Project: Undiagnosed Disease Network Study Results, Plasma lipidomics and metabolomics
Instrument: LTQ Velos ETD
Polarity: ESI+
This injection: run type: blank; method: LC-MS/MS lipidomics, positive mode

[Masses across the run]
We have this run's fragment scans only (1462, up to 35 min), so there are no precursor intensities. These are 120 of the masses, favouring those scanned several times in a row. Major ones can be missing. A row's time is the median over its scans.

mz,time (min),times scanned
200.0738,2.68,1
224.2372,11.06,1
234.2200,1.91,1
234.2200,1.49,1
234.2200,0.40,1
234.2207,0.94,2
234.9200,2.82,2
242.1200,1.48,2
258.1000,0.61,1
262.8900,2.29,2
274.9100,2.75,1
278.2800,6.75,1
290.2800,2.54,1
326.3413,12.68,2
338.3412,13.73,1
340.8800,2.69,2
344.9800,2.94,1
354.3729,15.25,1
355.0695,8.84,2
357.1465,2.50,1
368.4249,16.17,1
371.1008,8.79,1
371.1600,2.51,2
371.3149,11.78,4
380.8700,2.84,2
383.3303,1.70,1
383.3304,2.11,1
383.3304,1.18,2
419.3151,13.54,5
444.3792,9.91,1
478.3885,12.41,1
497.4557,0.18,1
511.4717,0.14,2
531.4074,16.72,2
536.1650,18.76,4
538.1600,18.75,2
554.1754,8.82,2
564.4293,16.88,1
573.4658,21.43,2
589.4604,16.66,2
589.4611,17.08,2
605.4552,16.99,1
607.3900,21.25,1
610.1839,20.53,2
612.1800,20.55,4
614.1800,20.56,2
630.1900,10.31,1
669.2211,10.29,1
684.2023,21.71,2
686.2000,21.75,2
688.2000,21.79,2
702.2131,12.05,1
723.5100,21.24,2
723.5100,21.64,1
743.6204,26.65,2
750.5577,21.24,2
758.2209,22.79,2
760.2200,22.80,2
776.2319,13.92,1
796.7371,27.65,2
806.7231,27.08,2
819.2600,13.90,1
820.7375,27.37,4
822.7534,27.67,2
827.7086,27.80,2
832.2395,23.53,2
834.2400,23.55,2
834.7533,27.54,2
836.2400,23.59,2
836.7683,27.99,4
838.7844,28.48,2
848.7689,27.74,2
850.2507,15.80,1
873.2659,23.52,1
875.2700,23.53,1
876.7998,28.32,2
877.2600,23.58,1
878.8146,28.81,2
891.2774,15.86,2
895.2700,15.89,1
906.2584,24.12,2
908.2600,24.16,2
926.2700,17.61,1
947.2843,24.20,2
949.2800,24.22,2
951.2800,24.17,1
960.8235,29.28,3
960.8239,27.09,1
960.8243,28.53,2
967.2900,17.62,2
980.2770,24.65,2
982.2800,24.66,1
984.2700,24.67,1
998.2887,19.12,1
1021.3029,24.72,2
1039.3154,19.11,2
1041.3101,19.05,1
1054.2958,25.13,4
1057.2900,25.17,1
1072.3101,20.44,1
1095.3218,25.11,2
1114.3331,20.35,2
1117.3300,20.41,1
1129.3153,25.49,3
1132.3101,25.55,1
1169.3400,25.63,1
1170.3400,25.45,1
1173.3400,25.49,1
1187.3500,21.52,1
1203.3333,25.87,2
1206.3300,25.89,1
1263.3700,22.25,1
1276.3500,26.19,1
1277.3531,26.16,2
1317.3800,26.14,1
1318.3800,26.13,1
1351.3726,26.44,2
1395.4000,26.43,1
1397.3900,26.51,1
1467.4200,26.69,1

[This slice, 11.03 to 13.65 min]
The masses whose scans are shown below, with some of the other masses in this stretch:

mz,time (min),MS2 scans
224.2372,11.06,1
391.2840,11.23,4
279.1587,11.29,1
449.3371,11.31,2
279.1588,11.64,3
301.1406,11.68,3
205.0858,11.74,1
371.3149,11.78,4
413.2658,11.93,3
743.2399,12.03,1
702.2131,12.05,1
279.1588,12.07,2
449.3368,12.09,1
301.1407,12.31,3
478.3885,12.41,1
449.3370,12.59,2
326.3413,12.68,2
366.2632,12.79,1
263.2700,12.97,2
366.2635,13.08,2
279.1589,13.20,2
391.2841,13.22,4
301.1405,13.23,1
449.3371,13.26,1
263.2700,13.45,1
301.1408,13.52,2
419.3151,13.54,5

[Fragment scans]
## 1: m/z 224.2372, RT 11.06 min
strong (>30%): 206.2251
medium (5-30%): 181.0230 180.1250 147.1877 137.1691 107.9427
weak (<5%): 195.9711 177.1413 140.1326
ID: Best ion formula, uncertain: C15H30N+.

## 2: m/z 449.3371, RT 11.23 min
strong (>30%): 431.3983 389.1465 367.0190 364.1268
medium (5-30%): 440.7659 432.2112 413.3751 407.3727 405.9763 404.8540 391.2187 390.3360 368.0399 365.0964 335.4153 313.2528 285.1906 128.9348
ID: Best ion formula, uncertain: C26H45N2O4+. A better scan would help confirm this. Much of the strong signal is not assigned to this ion.

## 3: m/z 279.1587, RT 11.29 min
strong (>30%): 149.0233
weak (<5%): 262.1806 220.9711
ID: Ion C16H23O4+, likely [M+H]+ of C16H22O4; structure open. Confidence 0.97. Likely class: Benzene and substituted derivatives.
Assigned peaks: 149.0233 C8H5O3+ loss of C8H18O

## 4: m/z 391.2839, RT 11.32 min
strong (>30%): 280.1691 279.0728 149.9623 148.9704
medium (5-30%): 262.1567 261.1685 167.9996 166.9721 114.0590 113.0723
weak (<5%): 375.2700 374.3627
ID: Best ion formula, uncertain: C24H39O4+. A better scan would help confirm this. Much of the strong signal is not assigned to this ion.

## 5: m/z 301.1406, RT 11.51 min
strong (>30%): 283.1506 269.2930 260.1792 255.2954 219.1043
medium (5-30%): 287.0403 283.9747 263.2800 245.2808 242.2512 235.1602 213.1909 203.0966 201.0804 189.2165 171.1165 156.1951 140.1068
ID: Ion formula C16H22NaO4+; adduct and structure open. This ion alone may not settle the call. Much of the strong signal is not assigned to this ion.

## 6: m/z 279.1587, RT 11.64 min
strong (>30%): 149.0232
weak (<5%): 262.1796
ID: Ion C16H23O4+, likely [M+H]+ of C16H22O4; structure open. Confidence 0.98. Likely class: Benzene and substituted derivatives.
Assigned peaks: 149.0232 C8H5O3+ loss of C8H18O

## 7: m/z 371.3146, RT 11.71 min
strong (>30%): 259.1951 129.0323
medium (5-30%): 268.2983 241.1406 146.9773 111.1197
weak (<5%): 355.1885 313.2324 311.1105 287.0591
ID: Ion formula C22H43O4+; adduct and structure open. A better scan would help confirm this. Much of the strong signal is not assigned to this ion.

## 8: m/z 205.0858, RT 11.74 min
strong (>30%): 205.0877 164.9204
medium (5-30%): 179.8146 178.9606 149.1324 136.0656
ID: Best ion formula, uncertain: C12H13O3+.

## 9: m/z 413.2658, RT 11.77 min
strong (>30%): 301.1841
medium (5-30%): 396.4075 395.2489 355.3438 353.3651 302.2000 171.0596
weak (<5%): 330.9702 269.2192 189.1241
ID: Best ion formula, uncertain: C24H38NaO4+. A better scan would help confirm this. Much of the strong signal is not assigned to this ion.

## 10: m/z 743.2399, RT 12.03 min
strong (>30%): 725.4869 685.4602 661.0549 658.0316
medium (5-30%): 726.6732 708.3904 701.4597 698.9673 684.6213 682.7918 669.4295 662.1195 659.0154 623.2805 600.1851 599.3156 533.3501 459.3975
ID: Best ion formula, uncertain: C33H43O19+. A better scan would help confirm this. Much of the strong signal is not assigned to this ion.

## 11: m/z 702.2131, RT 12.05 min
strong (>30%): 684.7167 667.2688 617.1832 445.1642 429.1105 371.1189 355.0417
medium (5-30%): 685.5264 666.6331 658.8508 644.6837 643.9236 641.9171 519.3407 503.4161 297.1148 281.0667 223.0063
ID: Likely siloxane background ion. A better scan would help confirm this. Confidence 0.93.

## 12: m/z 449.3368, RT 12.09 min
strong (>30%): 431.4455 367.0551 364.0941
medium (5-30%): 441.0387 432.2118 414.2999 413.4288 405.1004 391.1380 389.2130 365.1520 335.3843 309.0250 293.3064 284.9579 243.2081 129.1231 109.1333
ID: Best ion formula, uncertain: C26H45N2O4+. A better scan would help confirm this. Much of the strong signal is not assigned to this ion.

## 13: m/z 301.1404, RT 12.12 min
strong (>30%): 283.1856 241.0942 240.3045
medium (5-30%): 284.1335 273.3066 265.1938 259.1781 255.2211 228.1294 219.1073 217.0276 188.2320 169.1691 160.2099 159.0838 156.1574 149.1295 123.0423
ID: Best ion formula, uncertain: C16H22NaO4+. A better scan would help confirm this. Much of the strong signal is not assigned to this ion.

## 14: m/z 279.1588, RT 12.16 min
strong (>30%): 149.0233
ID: Ion C16H23O4+, likely [M+H]+ of C16H22O4; structure open. Confidence 0.98. Likely class: Benzene and substituted derivatives.
Assigned peaks: 149.0233 C8H5O3+ loss of C8H18O

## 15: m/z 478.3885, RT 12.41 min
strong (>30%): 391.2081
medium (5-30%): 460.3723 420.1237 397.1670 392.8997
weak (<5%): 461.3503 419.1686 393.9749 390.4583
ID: Best ion formula, uncertain: C29H52NO4+. A better scan would help confirm this. Much of the strong signal is not assigned to this ion.

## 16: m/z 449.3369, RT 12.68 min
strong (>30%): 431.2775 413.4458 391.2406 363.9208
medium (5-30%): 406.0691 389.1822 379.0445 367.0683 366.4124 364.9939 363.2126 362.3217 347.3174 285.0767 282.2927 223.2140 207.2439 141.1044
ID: Best ion formula, uncertain: C26H45N2O4+. A better scan would help confirm this. Much of the strong signal is not assigned to this ion.

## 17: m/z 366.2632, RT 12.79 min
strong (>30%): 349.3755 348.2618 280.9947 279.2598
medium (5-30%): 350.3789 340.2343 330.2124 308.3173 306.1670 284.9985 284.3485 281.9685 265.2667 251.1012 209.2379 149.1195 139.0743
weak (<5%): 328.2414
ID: Best ion formula, uncertain: C21H36NO4+. Much of the strong signal is not assigned to this ion.

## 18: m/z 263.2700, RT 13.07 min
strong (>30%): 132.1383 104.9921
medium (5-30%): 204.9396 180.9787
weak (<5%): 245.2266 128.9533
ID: Best ion formula, uncertain: C14H35N2O2+. A better scan would help confirm this. Much of the strong signal is not assigned to this ion.

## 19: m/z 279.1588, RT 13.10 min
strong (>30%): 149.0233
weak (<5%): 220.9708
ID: Ion C16H23O4+, likely [M+H]+ of C16H22O4; structure open. Confidence 0.95. Likely class: Benzene and substituted derivatives.
Assigned peaks: 149.0233 C8H5O3+ loss of C8H18O

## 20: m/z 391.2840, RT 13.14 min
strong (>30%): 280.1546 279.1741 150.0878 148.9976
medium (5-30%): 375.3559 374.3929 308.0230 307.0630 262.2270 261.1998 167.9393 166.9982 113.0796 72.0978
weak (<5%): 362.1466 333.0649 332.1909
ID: Best ion formula, uncertain: C24H39O4+. A better scan would help confirm this. Much of the strong signal is not assigned to this ion.

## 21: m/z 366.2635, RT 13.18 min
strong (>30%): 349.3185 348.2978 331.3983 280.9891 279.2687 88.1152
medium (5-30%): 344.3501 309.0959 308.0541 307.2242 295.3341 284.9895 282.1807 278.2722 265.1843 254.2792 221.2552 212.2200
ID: Best ion formula, uncertain: C21H36NO4+. Much of the strong signal is not assigned to this ion.

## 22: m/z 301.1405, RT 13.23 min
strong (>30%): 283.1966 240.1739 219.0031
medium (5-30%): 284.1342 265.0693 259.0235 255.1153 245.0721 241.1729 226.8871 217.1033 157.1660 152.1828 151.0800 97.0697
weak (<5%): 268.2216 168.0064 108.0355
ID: Ion formula C16H22NaO4+; adduct and structure open. This ion alone may not settle the call. Much of the strong signal is not assigned to this ion.

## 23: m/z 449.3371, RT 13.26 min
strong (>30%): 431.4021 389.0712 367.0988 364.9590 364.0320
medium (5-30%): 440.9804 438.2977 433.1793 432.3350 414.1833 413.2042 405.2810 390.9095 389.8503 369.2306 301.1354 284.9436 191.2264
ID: Best ion formula, uncertain: C26H45N2O4+. A better scan would help confirm this. Much of the strong signal is not assigned to this ion.

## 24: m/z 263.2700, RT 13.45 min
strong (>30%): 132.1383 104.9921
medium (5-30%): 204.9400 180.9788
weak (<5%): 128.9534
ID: Best ion formula, uncertain: C14H35N2O2+. A better scan would help confirm this. Much of the strong signal is not assigned to this ion.

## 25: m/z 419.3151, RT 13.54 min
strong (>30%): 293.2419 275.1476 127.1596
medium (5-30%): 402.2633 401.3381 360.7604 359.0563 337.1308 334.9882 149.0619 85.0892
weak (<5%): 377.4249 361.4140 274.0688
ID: Best ion formula, uncertain: C26H43O4+. A better scan would help confirm this. Much of the strong signal is not assigned to this ion.

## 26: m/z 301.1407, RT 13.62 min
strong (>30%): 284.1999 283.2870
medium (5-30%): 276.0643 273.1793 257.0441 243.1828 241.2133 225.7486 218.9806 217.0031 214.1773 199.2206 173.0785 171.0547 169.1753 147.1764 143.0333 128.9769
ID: Ion formula C16H22NaO4+; adduct and structure open. This ion alone may not settle the call. Much of the strong signal is not assigned to this ion.

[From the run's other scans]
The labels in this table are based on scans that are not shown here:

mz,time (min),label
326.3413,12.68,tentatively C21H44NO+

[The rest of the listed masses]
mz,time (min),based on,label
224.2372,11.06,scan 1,tentatively C15H30N+
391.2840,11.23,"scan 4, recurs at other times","tentatively C24H39O4+ (the spectrum may be mixed) (perhaps background, or a peak's tail)"
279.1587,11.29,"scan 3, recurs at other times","probably C16H22O4 [M+H]+ (perhaps background, or a peak's tail)"
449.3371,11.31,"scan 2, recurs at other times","tentatively C26H45N2O4+ (the spectrum may be mixed) (perhaps background, or a peak's tail)"
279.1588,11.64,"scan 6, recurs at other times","probably C16H22O4 [M+H]+ (perhaps background, or a peak's tail)"
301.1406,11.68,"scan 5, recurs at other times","probably C16H22NaO4+ (the spectrum may be mixed) (perhaps background, or a peak's tail)"
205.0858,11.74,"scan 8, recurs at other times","tentatively C12H13O3+ (perhaps background, or a peak's tail)"
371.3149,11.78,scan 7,probably C22H43O4+ (the spectrum may be mixed)
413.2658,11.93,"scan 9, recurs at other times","tentatively C24H38NaO4+ (the spectrum may be mixed) (perhaps background, or a peak's tail)"
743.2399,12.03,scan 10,tentatively C33H43O19+ (the spectrum may be mixed)
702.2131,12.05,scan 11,probably a siloxane background ion
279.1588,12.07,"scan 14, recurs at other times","probably C16H22O4 [M+H]+ (perhaps background, or a peak's tail)"
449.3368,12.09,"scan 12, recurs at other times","tentatively C26H45N2O4+ (the spectrum may be mixed) (perhaps background, or a peak's tail)"
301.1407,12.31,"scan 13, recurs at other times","tentatively C16H22NaO4+ (the spectrum may be mixed) (perhaps background, or a peak's tail)"
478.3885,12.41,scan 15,tentatively C29H52NO4+ (the spectrum may be mixed)
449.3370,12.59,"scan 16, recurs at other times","tentatively C26H45N2O4+ (the spectrum may be mixed) (perhaps background, or a peak's tail)"
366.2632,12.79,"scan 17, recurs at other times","tentatively C21H36NO4+ (the spectrum may be mixed) (perhaps background, or a peak's tail)"
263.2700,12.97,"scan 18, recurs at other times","tentatively C14H35N2O2+ (the spectrum may be mixed) (perhaps background, or a peak's tail)"
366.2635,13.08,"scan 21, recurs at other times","tentatively C21H36NO4+ (the spectrum may be mixed) (perhaps background, or a peak's tail)"
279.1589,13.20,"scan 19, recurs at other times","probably C16H22O4 [M+H]+ (perhaps background, or a peak's tail)"
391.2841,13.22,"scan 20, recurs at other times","tentatively C24H39O4+ (the spectrum may be mixed) (perhaps background, or a peak's tail)"
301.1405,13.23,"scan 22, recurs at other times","probably C16H22NaO4+ (the spectrum may be mixed) (perhaps background, or a peak's tail)"
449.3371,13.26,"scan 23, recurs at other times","tentatively C26H45N2O4+ (the spectrum may be mixed) (perhaps background, or a peak's tail)"
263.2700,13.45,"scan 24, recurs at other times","tentatively C14H35N2O2+ (the spectrum may be mixed) (perhaps background, or a peak's tail)"
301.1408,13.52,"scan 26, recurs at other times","probably C16H22NaO4+ (the spectrum may be mixed) (perhaps background, or a peak's tail)"
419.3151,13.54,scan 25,tentatively C26H43O4+ (the spectrum may be mixed)